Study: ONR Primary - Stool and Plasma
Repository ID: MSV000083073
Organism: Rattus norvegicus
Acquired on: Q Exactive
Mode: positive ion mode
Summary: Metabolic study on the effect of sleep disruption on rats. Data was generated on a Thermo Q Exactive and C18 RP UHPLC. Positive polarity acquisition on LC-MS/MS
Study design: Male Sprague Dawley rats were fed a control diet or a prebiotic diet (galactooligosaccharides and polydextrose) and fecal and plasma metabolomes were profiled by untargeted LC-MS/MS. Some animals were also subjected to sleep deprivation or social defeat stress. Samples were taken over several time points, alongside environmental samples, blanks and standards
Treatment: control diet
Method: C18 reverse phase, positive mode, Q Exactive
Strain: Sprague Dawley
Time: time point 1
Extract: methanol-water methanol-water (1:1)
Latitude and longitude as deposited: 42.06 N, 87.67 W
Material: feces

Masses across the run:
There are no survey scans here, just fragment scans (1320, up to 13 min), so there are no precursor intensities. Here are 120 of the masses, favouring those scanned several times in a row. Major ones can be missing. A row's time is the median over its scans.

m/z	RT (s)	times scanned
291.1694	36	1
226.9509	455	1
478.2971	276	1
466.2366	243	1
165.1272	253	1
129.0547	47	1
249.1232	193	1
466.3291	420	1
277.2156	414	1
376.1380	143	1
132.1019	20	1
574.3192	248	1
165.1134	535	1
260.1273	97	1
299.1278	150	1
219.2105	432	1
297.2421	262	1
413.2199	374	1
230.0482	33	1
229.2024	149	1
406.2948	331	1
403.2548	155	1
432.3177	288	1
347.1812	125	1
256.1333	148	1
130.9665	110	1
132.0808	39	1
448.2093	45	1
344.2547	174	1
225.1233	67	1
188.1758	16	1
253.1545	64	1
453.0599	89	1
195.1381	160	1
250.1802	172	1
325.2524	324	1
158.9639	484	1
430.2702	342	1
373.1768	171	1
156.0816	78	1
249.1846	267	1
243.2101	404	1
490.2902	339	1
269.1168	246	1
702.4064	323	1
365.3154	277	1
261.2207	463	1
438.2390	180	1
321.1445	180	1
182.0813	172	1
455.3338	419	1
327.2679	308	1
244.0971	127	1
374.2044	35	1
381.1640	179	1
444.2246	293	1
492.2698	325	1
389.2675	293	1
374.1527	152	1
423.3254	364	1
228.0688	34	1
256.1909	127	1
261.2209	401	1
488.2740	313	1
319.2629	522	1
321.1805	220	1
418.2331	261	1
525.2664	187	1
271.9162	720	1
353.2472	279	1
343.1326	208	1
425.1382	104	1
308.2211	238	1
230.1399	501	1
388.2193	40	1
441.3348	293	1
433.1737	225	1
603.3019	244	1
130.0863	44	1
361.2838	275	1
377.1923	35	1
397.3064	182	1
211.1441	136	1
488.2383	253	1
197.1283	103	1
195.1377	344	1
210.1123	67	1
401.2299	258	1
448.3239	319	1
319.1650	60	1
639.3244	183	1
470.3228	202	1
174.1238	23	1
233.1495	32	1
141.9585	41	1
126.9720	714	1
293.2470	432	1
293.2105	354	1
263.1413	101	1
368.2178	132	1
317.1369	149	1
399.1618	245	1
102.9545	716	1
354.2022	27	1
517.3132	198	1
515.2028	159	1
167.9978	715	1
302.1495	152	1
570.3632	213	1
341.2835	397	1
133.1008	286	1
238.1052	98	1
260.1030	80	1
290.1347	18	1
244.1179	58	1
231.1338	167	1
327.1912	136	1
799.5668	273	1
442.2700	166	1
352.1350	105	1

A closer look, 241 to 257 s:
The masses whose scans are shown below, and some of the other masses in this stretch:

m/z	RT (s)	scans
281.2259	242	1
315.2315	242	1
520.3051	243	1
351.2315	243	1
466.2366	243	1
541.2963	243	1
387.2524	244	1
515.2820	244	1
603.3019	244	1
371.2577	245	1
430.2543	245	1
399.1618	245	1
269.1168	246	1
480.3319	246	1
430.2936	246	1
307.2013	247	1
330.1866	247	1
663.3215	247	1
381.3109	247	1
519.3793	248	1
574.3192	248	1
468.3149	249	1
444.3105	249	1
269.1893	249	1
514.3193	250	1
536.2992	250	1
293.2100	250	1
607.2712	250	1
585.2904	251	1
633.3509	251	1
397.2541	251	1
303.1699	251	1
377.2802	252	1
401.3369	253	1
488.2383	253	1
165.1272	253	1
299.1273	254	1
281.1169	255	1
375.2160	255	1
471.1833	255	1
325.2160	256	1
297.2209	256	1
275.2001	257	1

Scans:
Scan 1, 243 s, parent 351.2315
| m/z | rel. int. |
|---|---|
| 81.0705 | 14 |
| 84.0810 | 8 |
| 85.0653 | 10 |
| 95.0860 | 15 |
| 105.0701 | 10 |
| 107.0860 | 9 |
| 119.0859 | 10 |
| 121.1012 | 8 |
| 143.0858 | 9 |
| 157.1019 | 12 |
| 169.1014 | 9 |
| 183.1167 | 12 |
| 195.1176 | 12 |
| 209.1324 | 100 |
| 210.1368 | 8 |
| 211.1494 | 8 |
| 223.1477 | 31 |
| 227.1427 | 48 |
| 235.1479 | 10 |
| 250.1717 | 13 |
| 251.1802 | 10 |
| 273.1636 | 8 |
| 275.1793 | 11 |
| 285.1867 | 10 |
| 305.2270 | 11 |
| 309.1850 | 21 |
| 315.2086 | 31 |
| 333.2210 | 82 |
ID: Best ion formula, uncertain: C24H31O2+. Estimated probability 0.73.
Fragment ions:
  81.0705: C6H9+
  85.0653: C5H9O+
  95.0860: C7H11+
  105.0701: C8H9+
  107.0860: C8H11+
  119.0859: C9H11+
  121.1012: C9H13+
  143.0858: C11H11+
  157.1019: C12H13+
  169.1014: C13H13+
  183.1167: C14H15+
  195.1176: C15H15+
  209.1324: C16H17+
  211.1494: C16H19+
  223.1477: C17H19+
  227.1427: C16H19O+
  235.1479: C18H19+
  250.1717: C19H22+•
  251.1802: C19H23+
  273.1636: C21H21+
  275.1793: C21H23+
  285.1867: C19H25O2+
  305.2270: C23H29+
  309.1850: C21H25O2+
  333.2210: C24H29O+

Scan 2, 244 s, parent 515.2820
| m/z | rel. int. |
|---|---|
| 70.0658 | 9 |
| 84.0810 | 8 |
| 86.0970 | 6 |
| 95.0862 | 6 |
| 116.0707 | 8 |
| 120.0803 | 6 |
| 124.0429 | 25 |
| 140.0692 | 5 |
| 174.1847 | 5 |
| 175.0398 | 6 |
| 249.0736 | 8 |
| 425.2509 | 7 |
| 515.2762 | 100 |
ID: By mass alone: 174.1847 C10H24NO+, 120.0803 C8H10N+, 116.0707 C5H10NO2+, 95.0862 C7H11+, 86.0970 C5H12N+, 84.0810 C5H10N+, 70.0658 C4H8N+. Possible markers: 120.0803 (phenylalanine immonium), 86.0970 (leucine or isoleucine immonium), 84.0810 (lysine or pipecolate immonium).

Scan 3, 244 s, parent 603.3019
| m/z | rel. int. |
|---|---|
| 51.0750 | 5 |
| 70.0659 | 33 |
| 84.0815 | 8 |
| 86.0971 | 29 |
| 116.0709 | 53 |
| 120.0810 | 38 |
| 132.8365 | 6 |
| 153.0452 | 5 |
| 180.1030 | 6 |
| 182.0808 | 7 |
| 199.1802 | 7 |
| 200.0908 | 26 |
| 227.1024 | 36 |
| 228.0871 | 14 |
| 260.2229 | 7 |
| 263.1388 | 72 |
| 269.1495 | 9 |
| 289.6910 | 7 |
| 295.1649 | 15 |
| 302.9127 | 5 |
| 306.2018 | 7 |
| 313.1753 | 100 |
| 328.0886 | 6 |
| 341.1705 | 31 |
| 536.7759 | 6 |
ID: Ion C30H43N4O9+, likely [M+H]+ of C30H42N4O9; structure open. Estimated probability 0.91.
Fragment ions:
  70.0659: C4H8N+
  84.0815: C5H10N+
  86.0971: C5H12N+
  116.0709: C5H10NO2+
  120.0810: C8H10N+
  180.1030: C10H14NO2+
  182.0808: C9H12NO3+
  199.1802: C11H23N2O+
  200.0908: C7H12N4O3+•
  227.1024: C10H15N2O4+
  228.0871: C10H14NO5+
  260.2229: C14H30NO3+
  263.1388: C14H19N2O3+
  269.1495: C13H21N2O4+
  295.1649: C15H23N2O4+
  306.2018: C13H28N3O5+
  313.1753: C15H25N2O5+
  341.1705: C16H25N2O6+

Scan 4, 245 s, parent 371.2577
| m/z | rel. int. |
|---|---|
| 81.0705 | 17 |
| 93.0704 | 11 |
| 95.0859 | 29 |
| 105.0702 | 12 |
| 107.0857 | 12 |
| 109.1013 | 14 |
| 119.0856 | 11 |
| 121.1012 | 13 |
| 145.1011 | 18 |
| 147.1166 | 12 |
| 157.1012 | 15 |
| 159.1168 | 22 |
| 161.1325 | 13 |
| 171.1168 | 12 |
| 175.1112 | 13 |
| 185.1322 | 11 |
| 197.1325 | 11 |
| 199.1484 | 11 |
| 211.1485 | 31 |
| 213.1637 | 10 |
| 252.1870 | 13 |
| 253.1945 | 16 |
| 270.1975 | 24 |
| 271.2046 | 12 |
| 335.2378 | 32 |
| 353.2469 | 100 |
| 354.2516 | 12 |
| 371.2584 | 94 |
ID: Composition C24H35O3+; not identified further. Estimated probability 1.00. Likely class: Steroids and steroid derivatives.
Fragment ions:
  81.0705: C6H9+
  93.0704: C7H9+
  95.0859: C7H11+
  105.0702: C8H9+
  107.0857: C8H11+
  109.1013: C8H13+
  119.0856: C9H11+
  121.1012: C9H13+
  145.1011: C11H13+
  147.1166: C11H15+
  157.1012: C12H13+
  159.1168: C12H15+
  161.1325: C12H17+
  171.1168: C13H15+
  175.1112: C12H15O+
  185.1322: C14H17+
  197.1325: C15H17+
  199.1484: C15H19+
  211.1485: C16H19+
  213.1637: C16H21+
  252.1870: C19H24+•
  253.1945: C19H25+
  270.1975: C19H26O+•
  335.2378: C24H31O+
  353.2469: C24H33O2+
  371.2584: precursor

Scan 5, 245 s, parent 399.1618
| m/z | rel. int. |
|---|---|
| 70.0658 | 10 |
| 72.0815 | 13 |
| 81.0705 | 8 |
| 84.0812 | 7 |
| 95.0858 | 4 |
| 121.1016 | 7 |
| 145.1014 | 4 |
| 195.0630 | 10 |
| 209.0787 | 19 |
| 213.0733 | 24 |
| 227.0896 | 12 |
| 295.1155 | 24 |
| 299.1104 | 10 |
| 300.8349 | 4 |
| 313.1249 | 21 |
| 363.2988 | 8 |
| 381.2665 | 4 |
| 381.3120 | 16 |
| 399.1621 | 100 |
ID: By mass alone: 145.1014 C11H13+, 121.1016 C9H13+, 95.0858 C7H11+, 84.0812 C5H10N+, 81.0705 C6H9+, 72.0815 C4H10N+, 70.0658 C4H8N+. Possible markers: 84.0812 (lysine or pipecolate immonium), 70.0658 (proline immonium).

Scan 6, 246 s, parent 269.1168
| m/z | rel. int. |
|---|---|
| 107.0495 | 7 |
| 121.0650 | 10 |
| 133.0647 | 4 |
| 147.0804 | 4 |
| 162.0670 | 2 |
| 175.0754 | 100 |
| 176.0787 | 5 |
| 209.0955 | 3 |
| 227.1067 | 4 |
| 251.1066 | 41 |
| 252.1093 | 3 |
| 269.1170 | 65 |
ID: Composition C17H17O3+; not identified further. Estimated probability 1.00.
Fragment ions:
  107.0495: C7H7O+
  121.0650: C8H9O+
  133.0647: C9H9O+
  175.0754: C11H11O2+
  251.1066: C17H15O2+
  269.1170: precursor

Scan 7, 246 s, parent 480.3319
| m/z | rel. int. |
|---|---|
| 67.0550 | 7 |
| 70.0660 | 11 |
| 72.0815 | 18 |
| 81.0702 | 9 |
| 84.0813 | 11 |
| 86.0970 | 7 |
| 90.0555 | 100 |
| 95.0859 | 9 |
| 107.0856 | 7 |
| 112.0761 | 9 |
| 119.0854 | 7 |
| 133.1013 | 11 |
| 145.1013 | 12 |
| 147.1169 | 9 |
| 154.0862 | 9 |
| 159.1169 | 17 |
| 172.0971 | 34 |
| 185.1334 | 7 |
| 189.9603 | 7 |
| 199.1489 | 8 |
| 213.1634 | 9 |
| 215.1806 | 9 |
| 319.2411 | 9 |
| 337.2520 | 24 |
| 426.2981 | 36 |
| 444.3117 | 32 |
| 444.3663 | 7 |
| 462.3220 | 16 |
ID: Ion C27H46NO6+, likely [M+H]+ of C27H45NO6; structure open. Estimated probability 0.88. Likely class: Steroids and steroid derivatives.
Fragment ions:
  67.0550: C5H7+
  70.0660: C4H8N+
  72.0815: C4H10N+
  81.0702: C6H9+
  84.0813: C5H10N+
  86.0970: C5H12N+
  90.0555: C3H8NO2+
  95.0859: C7H11+
  107.0856: C8H11+
  112.0761: C6H10NO+
  119.0854: C9H11+
  133.1013: C10H13+
  145.1013: C11H13+
  147.1169: C11H15+
  154.0862: C8H12NO2+
  159.1169: C12H15+
  172.0971: C8H14NO3+
  185.1334: C14H17+
  199.1489: C15H19+
  213.1634: C16H21+
  215.1806: C16H23+
  337.2520: C24H33O+
  426.2981: C24H42O6+•
  444.3117: C27H42NO4+
  462.3220: C27H44NO5+

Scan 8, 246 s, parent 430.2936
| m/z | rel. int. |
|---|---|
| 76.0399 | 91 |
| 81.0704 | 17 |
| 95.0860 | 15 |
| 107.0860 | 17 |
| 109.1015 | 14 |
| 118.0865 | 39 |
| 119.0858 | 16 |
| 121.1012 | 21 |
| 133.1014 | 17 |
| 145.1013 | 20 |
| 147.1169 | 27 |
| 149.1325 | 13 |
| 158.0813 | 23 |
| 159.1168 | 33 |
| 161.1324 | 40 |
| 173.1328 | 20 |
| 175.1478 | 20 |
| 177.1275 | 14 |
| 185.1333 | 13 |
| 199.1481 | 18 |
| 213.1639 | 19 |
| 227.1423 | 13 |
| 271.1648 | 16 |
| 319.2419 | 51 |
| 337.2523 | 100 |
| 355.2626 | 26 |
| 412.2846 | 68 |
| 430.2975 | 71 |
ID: Composition C26H40NO4+; not identified further. Estimated probability 1.00. Likely class: Steroids and steroid derivatives.
Fragment ions:
  76.0399: C2H6NO2+
  81.0704: C6H9+
  95.0860: C7H11+
  107.0860: C8H11+
  109.1015: C8H13+
  118.0865: C5H12NO2+
  119.0858: C9H11+
  121.1012: C9H13+
  133.1014: C10H13+
  145.1013: C11H13+
  147.1169: C11H15+
  149.1325: C11H17+
  158.0813: C7H12NO3+
  159.1168: C12H15+
  161.1324: C12H17+
  173.1328: C13H17+
  175.1478: C13H19+
  177.1275: C12H17O+
  185.1333: C14H17+
  199.1481: C15H19+
  213.1639: C16H21+
  319.2419: C24H31+
  337.2523: C24H33O+
  355.2626: C24H35O2+
  412.2846: C26H38NO3+
  430.2975: precursor

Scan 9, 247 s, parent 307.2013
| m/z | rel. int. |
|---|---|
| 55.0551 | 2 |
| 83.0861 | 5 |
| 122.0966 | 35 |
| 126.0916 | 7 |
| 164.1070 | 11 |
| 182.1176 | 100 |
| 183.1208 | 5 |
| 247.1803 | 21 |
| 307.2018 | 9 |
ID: Best ion formula, uncertain: C17H27N2O3+. Estimated probability 0.51.
Fragment ions:
  83.0861: C6H11+
  122.0966: C8H12N+
  126.0916: C7H12NO+
  164.1070: C10H14NO+
  182.1176: C10H16NO2+
  247.1803: C15H23N2O+
  307.2018: precursor

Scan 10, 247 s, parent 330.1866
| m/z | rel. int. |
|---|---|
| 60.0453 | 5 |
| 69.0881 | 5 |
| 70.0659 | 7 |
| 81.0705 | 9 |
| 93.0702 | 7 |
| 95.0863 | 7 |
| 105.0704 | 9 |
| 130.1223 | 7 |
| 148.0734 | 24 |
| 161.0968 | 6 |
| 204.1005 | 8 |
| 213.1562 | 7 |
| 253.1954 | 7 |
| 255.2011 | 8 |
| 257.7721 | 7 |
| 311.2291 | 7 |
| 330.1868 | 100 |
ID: By mass alone: 105.0704 C8H9+, 95.0863 C7H11+, 93.0702 C7H9+, 81.0705 C6H9+, 70.0659 C4H8N+. Possible markers: 70.0659 (proline immonium).

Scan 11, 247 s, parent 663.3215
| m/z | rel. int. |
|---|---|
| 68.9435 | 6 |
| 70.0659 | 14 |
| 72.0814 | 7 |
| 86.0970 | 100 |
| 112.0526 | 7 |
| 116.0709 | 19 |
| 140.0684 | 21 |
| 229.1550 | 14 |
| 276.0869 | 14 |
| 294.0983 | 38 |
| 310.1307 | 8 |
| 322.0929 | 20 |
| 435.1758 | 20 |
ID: By mass alone: 116.0709 C5H10NO2+, 86.0970 C5H12N+, 72.0814 C4H10N+, 70.0659 C4H8N+. Possible markers: 86.0970 (leucine or isoleucine immonium).

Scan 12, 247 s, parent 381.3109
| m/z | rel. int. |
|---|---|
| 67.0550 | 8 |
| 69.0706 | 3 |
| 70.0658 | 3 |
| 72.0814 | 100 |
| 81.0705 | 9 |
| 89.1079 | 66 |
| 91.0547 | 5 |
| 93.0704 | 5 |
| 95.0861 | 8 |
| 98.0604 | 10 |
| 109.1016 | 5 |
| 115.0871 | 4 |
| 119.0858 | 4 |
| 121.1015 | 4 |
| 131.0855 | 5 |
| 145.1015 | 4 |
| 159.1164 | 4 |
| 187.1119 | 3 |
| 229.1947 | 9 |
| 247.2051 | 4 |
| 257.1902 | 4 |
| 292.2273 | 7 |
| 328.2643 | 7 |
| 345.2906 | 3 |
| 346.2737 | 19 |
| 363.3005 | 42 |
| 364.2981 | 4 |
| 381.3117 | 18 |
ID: Composition C22H41N2O3+; not identified further. Estimated probability 1.00.
Fragment ions:
  67.0550: C5H7+
  72.0814: C4H10N+
  81.0705: C6H9+
  89.1079: C4H13N2+
  91.0547: C7H7+
  93.0704: C7H9+
  95.0861: C7H11+
  98.0604: C5H8NO+
  109.1016: C8H13+
  115.0871: C5H11N2O+
  121.1015: C9H13+
  131.0855: C10H11+
  159.1164: C12H15+
  292.2273: C18H30NO2+
  328.2643: C22H34NO+
  346.2737: C22H36NO2+
  363.3005: C22H39N2O2+
  381.3117: precursor

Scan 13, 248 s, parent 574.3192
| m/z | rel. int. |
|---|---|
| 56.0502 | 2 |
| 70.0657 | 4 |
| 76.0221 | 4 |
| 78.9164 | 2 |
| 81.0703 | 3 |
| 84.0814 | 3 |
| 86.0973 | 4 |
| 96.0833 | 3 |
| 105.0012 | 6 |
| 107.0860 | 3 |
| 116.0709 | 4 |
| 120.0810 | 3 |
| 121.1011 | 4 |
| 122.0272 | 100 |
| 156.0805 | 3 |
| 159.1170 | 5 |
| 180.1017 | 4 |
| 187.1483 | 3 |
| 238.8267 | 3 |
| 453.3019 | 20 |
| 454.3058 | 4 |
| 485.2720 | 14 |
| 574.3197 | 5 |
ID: Candidate ion formulas, none certain: C32H48NO6S+ 0.70. Assuming C32H48NO6S+: peaks explained: 485.2720 C29H41O4S+, 453.3019 C29H41O4+, 159.1170 C12H15+, 122.0272 C3H8NO2S+, 105.0012 C3H5O2S+, 86.0973 C5H12N+, 76.0221 C2H6NS+.

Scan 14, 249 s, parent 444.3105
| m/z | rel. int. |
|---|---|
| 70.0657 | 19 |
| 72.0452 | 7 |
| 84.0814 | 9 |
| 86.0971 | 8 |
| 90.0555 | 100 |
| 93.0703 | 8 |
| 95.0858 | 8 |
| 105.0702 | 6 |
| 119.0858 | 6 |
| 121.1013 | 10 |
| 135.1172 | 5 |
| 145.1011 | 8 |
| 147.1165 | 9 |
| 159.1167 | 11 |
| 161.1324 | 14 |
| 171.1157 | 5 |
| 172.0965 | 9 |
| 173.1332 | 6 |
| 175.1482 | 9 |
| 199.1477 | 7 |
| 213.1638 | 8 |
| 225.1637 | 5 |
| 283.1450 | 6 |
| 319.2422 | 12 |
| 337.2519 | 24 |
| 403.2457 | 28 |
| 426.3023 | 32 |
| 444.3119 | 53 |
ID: Elutes with scan 7, and the two masses fit one molecule, C27H45NO6, as [M+H]+ there and [M+H-2H2O]+ here. So this ion is probably C27H42NO4+.
Fragment ions:
  70.0657: C4H8N+
  72.0452: C3H6NO+
  84.0814: C5H10N+
  86.0971: C5H12N+
  90.0555: C3H8NO2+
  93.0703: C7H9+
  95.0858: C7H11+
  105.0702: C8H9+
  119.0858: C9H11+
  121.1013: C9H13+
  135.1172: C10H15+
  145.1011: C11H13+
  147.1165: C11H15+
  159.1167: C12H15+
  161.1324: C12H17+
  172.0965: C8H14NO3+
  173.1332: C13H17+
  175.1482: C13H19+
  199.1477: C15H19+
  213.1638: C16H21+
  225.1637: C17H21+
  319.2422: C24H31+
  337.2519: C24H33O+
  426.3023: C27H40NO3+
  444.3119: precursor

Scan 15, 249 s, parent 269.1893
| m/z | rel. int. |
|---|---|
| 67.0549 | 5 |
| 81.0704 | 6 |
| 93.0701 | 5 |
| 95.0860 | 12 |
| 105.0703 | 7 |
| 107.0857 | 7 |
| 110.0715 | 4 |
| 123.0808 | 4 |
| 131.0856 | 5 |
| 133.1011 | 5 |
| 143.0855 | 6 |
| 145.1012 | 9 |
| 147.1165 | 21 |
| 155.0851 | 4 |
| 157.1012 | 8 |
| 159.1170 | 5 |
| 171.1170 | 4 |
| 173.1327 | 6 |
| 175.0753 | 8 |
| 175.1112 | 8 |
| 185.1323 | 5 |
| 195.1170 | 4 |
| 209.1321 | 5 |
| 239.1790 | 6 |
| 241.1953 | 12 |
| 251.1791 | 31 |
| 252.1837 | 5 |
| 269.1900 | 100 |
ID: Composition C19H25O+; not identified further. Estimated probability 0.99.
Ranked candidates:
  11-Ketoandrosterone, CC12CC(=O)C3C(CCC4CC(O)CCC43C)C1CCC2=O as [M+H-2H2O]+ 0.18
  CC12CCC3C(CCC4CC=CCC43C=O)C1CCC2=O as [M+H-H2O]+ 0.09
  CC12CCC3C(CC=C4CC(O)CCC43C)C1C=CC2=O as [M+H-H2O]+ 0.05
  not listed 0.68
Fragment ions:
  67.0549: C5H7+
  81.0704: C6H9+
  93.0701: C7H9+
  95.0860: C7H11+
  105.0703: C8H9+
  107.0857: C8H11+
  123.0808: C8H11O+
  131.0856: C10H11+
  133.1011: C10H13+
  143.0855: C11H11+
  145.1012: C11H13+
  147.1165: C11H15+
  155.0851: C12H11+
  157.1012: C12H13+
  159.1170: C12H15+
  171.1170: C13H15+
  173.1327: C13H17+
  175.1112: C12H15O+
  185.1323: C14H17+
  195.1170: C15H15+
  209.1321: C16H17+
  239.1790: C18H23+
  241.1953: C18H25+
  251.1791: C19H23+
  269.1900: precursor

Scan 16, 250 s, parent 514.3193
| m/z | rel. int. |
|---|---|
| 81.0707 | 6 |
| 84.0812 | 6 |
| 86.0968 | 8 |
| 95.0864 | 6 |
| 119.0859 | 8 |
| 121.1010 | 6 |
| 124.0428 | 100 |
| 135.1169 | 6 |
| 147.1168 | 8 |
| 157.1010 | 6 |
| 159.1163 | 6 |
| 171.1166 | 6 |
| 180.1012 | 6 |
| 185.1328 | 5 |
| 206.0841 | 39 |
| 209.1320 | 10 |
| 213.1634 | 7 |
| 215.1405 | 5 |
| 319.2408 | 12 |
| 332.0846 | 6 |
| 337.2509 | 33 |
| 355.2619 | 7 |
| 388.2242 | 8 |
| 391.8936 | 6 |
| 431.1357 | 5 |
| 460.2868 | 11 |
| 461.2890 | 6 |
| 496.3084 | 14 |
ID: Tentatively CC(CCC(=O)NCCS(C)(=O)=O)C1CCC2C3C(O)CC4CC(O)CCC4(C)C3CC(O)C12C or a related isomer (C27H47NO6S, [M+H]+). Estimated probability 0.51. Likely class: Steroids and steroid derivatives.
Ranked candidates for C27H47NO6S [M+H]+:
  CC(CCC(=O)NCCS(C)(=O)=O)C1CCC2C3C(O)CC4CC(O)CCC4(C)C3CC(O)C12C 0.25
  CC(CCC(=O)NCCS(C)(=O)=O)C1CCC2C3C(O)C(O)C4CC(O)CCC4(C)C3CCC12C (in silico) 0.06
  not listed 0.69
Fragment ions:
  81.0707: C6H9+
  84.0812: C5H10N+
  86.0968: C5H12N+
  95.0864: C7H11+
  119.0859: C9H11+
  121.1010: C9H13+
  124.0428: C3H10NO2S+
  135.1169: C10H15+
  147.1168: C11H15+
  157.1010: C12H13+
  159.1163: C12H15+
  171.1166: C13H15+
  180.1012: C10H14NO2+
  185.1328: C14H17+
  206.0841: C8H16NO3S+
  209.1320: C16H17+
  213.1634: C16H21+
  496.3084: C27H46NO5S+

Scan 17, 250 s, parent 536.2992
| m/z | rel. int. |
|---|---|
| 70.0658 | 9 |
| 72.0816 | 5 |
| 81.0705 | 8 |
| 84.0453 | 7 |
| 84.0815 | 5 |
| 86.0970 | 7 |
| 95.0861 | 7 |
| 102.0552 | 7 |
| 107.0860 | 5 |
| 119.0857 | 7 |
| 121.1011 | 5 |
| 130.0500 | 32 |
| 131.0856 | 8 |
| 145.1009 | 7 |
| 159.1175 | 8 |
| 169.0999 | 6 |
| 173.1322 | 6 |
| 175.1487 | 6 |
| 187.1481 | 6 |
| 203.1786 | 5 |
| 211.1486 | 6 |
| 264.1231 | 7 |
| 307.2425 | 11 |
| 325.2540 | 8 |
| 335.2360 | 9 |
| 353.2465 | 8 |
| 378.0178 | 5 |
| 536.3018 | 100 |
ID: Comes out with scan 16, and the two masses fit one molecule, C27H47NO6S, as [M+H]+ there and [M+Na]+ here. Going by this scan only: By mass alone: 173.1322 C13H17+, 159.1175 C12H15+, 145.1009 C11H13+, 131.0856 C10H11+, 130.0500 C5H8NO3+, 121.1011 C9H13+, 119.0857 C9H11+, 107.0860 C8H11+, 102.0552 C4H8NO2+, 95.0861 C7H11+, 86.0970 C5H12N+, 84.0815 C5H10N+, 81.0705 C6H9+, 72.0816 C4H10N+, 70.0658 C4H8N+. Possible markers: 86.0970 (leucine or isoleucine immonium), 84.0815 (lysine or pipecolate immonium), 70.0658 (proline immonium). Candidate ion formulas, none certain: C32H42NO6+ 0.50.

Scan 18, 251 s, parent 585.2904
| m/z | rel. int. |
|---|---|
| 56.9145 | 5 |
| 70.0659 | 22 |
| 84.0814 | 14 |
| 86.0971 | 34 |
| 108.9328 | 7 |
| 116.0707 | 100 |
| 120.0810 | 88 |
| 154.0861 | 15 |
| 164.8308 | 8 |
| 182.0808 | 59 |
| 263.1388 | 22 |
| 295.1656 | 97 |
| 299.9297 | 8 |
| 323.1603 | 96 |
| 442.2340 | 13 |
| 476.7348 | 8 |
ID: Ion C30H41N4O8+, likely [M+H]+ of C30H40N4O8; structure open. Estimated probability 0.76.
Fragment ions:
  70.0659: C4H8N+
  84.0814: C5H10N+
  86.0971: C5H12N+
  116.0707: C5H10NO2+
  120.0810: C8H10N+
  154.0861: C8H12NO2+
  182.0808: C9H12NO3+
  263.1388: C14H19N2O3+
  295.1656: C15H23N2O4+
  323.1603: C16H23N2O5+
  442.2340: C24H32N3O5+

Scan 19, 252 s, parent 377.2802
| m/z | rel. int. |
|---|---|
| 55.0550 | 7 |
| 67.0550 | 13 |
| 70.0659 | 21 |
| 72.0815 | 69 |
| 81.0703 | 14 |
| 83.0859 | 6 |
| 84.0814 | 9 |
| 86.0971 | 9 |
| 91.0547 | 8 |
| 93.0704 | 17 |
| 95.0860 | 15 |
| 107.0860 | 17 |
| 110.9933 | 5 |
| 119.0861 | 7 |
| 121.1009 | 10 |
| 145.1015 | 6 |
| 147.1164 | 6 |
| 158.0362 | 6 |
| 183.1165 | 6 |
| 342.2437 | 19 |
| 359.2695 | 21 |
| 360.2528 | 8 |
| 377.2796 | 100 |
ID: Composition C22H37N2O3+; not identified further. Estimated probability 0.98.
Fragment ions:
  55.0550: C4H7+
  67.0550: C5H7+
  70.0659: C4H8N+
  72.0815: C4H10N+
  81.0703: C6H9+
  83.0859: C6H11+
  84.0814: C5H10N+
  86.0971: C5H12N+
  91.0547: C7H7+
  93.0704: C7H9+
  95.0860: C7H11+
  107.0860: C8H11+
  119.0861: C9H11+
  121.1009: C9H13+
  145.1015: C11H13+
  147.1164: C11H15+
  183.1165: C14H15+
  342.2437: C22H32NO2+
  359.2695: C22H35N2O2+
  360.2528: C22H34NO3+
  377.2796: precursor

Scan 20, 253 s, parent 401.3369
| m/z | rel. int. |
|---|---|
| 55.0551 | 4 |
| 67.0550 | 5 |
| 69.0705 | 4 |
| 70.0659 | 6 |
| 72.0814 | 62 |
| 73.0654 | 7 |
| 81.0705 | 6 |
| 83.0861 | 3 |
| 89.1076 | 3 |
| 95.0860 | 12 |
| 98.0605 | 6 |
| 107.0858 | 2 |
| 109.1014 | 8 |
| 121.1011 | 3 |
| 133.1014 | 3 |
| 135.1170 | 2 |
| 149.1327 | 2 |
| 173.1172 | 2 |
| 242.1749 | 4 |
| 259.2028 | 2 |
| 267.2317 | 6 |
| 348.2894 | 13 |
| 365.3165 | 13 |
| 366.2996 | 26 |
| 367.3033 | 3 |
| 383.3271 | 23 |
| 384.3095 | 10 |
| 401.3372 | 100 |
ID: Ion C22H45N2O4+, likely [M+H]+ of C22H44N2O4; structure open. Estimated probability 0.97.
Fragment ions:
  55.0551: C4H7+
  67.0550: C5H7+
  69.0705: C5H9+
  70.0659: C4H8N+
  72.0814: C4H10N+
  73.0654: C4H9O+
  81.0705: C6H9+
  83.0861: C6H11+
  89.1076: C4H13N2+
  95.0860: C7H11+
  98.0605: C5H8NO+
  109.1014: C8H13+
  121.1011: C9H13+
  133.1014: C10H13+
  242.1749: C13H24NO3+
  267.2317: C17H31O2+
  348.2894: C22H38NO2+
  365.3165: C22H41N2O2+
  366.2996: C22H40NO3+
  383.3271: C22H43N2O3+
  401.3372: precursor

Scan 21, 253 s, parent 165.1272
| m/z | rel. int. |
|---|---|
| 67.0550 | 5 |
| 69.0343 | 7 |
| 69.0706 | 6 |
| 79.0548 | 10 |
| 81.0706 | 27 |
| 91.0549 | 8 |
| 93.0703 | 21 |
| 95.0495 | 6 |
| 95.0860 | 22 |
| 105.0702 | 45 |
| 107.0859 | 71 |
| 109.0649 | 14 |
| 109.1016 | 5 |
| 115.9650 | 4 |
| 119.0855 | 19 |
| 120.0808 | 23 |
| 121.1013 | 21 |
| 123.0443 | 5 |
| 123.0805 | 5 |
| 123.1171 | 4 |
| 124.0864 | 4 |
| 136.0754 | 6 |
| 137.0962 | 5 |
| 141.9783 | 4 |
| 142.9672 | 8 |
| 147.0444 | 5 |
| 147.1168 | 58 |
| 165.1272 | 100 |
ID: Level 4: C11H17O+.
Fragment ions:
  67.0550: C5H7+
  69.0343: C4H5O+
  69.0706: C5H9+
  79.0548: C6H7+
  81.0706: C6H9+
  91.0549: C7H7+
  93.0703: C7H9+
  95.0495: C6H7O+
  95.0860: C7H11+
  105.0702: C8H9+
  107.0859: C8H11+
  109.0649: C7H9O+
  109.1016: C8H13+
  119.0855: C9H11+
  121.1013: C9H13+
  123.0805: C8H11O+
  123.1171: C9H15+
  137.0962: C9H13O+
  147.1168: C11H15+
  165.1272: precursor

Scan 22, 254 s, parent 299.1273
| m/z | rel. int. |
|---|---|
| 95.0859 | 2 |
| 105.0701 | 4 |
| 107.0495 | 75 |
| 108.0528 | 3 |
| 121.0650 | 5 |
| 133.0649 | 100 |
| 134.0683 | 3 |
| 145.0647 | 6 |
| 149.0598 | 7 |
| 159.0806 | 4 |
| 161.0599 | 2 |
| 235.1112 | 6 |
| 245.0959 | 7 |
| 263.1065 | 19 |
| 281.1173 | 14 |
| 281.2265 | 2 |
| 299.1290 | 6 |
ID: Level 2: Enterolactone | C18H18O4 | [M+H]+ | O=C1OCC(Cc2cccc(O)c2)C1Cc1cccc(O)c1. (Lignans, neolignans and related compounds / Furanoid lignans).
Fragment ions:
  105.0701: C8H9+
  107.0495: C7H7O+
  121.0650: C8H9O+
  133.0649: C9H9O+
  145.0647: C10H9O+
  149.0598: C9H9O2+
  159.0806: C11H11O+
  161.0599: C10H9O2+
  235.1112: C17H15O+
  245.0959: C18H13O+
  263.1065: C18H15O2+
  281.1173: C18H17O3+
  299.1290: precursor

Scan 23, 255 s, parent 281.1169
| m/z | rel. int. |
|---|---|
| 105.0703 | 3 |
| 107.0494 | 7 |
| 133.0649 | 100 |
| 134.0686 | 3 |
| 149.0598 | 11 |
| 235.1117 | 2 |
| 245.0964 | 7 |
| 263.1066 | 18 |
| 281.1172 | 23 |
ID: Comes out with scan 22, and the two masses fit one molecule, C18H18O4, as [M+H]+ there and [M+H-H2O]+ here. That would make the ion C18H17O3+.
Fragment ions:
  107.0494: C7H7O+
  133.0649: C9H9O+
  149.0598: C9H9O2+
  245.0964: C18H13O+
  263.1066: C18H15O2+
  281.1172: precursor

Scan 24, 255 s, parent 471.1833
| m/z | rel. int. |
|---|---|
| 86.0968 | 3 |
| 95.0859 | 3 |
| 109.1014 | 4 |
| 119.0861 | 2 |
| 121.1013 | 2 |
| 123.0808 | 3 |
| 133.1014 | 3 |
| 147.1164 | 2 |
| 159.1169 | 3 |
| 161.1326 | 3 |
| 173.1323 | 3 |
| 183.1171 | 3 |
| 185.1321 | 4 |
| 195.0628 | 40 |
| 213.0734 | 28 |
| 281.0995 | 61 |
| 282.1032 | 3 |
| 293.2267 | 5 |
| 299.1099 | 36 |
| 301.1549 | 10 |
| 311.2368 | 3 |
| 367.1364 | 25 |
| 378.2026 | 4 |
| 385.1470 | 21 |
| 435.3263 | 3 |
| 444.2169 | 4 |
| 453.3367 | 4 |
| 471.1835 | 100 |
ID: [M+Na]+ of C20H32O11, probably CC(O)CC(=O)OC(C)CC(=O)OC(C)CC(=O)OC(C)CC(=O)OC(C)CC(=O)O. Estimated probability 0.75. Likely class: Carboxylic acids and derivatives.
Ranked candidates for C20H32O11 [M+Na]+:
  CC(O)CC(=O)OC(C)CC(=O)OC(C)CC(=O)OC(C)CC(=O)OC(C)CC(=O)O 0.75
  not listed 0.25
Fragment ions:
  95.0859: C7H11+
  109.1014: C8H13+
  123.0808: C8H11O+
  133.1014: C10H13+
  159.1169: C12H15+
  161.1326: C12H17+
  173.1323: C13H17+
  183.1171: C14H15+
  185.1321: C14H17+
  195.0628: C8H12NaO4+
  213.0734: C8H14NaO5+
  281.0995: C12H18NaO6+
  299.1099: C12H20NaO7+
  367.1364: C16H24NaO8+
  385.1470: C16H26NaO9+
  471.1835: precursor

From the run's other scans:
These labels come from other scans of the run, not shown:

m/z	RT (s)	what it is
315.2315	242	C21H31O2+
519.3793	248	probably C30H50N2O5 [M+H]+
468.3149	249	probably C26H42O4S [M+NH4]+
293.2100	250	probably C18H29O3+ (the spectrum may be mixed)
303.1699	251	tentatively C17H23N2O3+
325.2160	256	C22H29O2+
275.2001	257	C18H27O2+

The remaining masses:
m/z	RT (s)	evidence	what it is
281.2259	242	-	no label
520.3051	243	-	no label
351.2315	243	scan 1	tentatively C24H31O2+
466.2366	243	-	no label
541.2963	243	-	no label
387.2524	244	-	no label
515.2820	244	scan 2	no label
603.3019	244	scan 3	probably C30H42N4O9 [M+H]+
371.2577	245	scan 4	C24H35O3+
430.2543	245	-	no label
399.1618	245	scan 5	no label
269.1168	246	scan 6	C17H17O3+
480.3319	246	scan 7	probably C27H45NO6 [M+H]+
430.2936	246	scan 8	C26H40NO4+
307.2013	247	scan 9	tentatively C17H27N2O3+
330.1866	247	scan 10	no label
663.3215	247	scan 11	no label
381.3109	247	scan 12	C22H41N2O3+
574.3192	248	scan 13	no label
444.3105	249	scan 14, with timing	probably [M+H-2H2O]+ of the molecule that gives 480.3319 (C27H45NO6)
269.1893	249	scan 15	C19H25O+
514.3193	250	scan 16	tentatively CC(CCC(=O)NCCS(C)(=O)=O)C1CCC2C3C(O)CC4CC(O)CCC4(C)C3CC(O)C12C or an isomer, C27H47NO6S [M+H]+
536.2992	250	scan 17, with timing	probably [M+Na]+ of the molecule that gives 514.3193 (C27H47NO6S)
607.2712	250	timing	probably [M+Na]+ of the molecule that gives 585.2904 (C30H40N4O8)
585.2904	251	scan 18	probably C30H40N4O8 [M+H]+
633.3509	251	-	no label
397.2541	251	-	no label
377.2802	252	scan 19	C22H37N2O3+
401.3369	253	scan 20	probably C22H44N2O4 [M+H]+
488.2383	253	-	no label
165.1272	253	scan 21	C11H17O+
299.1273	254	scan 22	putatively Enterolactone, C18H18O4 [M+H]+
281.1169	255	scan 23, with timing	probably [M+H-H2O]+ of the molecule that gives 299.1273 (putatively Enterolactone)
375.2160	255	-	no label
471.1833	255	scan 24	likely CC(O)CC(=O)OC(C)CC(=O)OC(C)CC(=O)OC(C)CC(=O)OC(C)CC(=O)O, C20H32O11 [M+Na]+
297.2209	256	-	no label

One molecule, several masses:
- At 246 s, 2 masses probably come from one molecule, C27H45NO6: 480.3319 [M+H]+ and 444.3105 [M+H-2H2O]+.
- At 250 s, 2 masses probably come from one molecule, tentatively CC(CCC(=O)NCCS(C)(=O)=O)C1CCC2C3C(O)CC4CC(O)CCC4(C)C3CC(O)C12C or an isomer (C27H47NO6S): 514.3193 [M+H]+ and 536.2992 [M+Na]+.
- At 251 s, 2 masses probably come from one molecule, C30H40N4O8: 585.2904 [M+H]+ and 607.2712 [M+Na]+.
- At 254 s, 2 masses probably come from one molecule, putatively Enterolactone (C18H18O4): 299.1273 [M+H]+ and 281.1169 [M+H-H2O]+.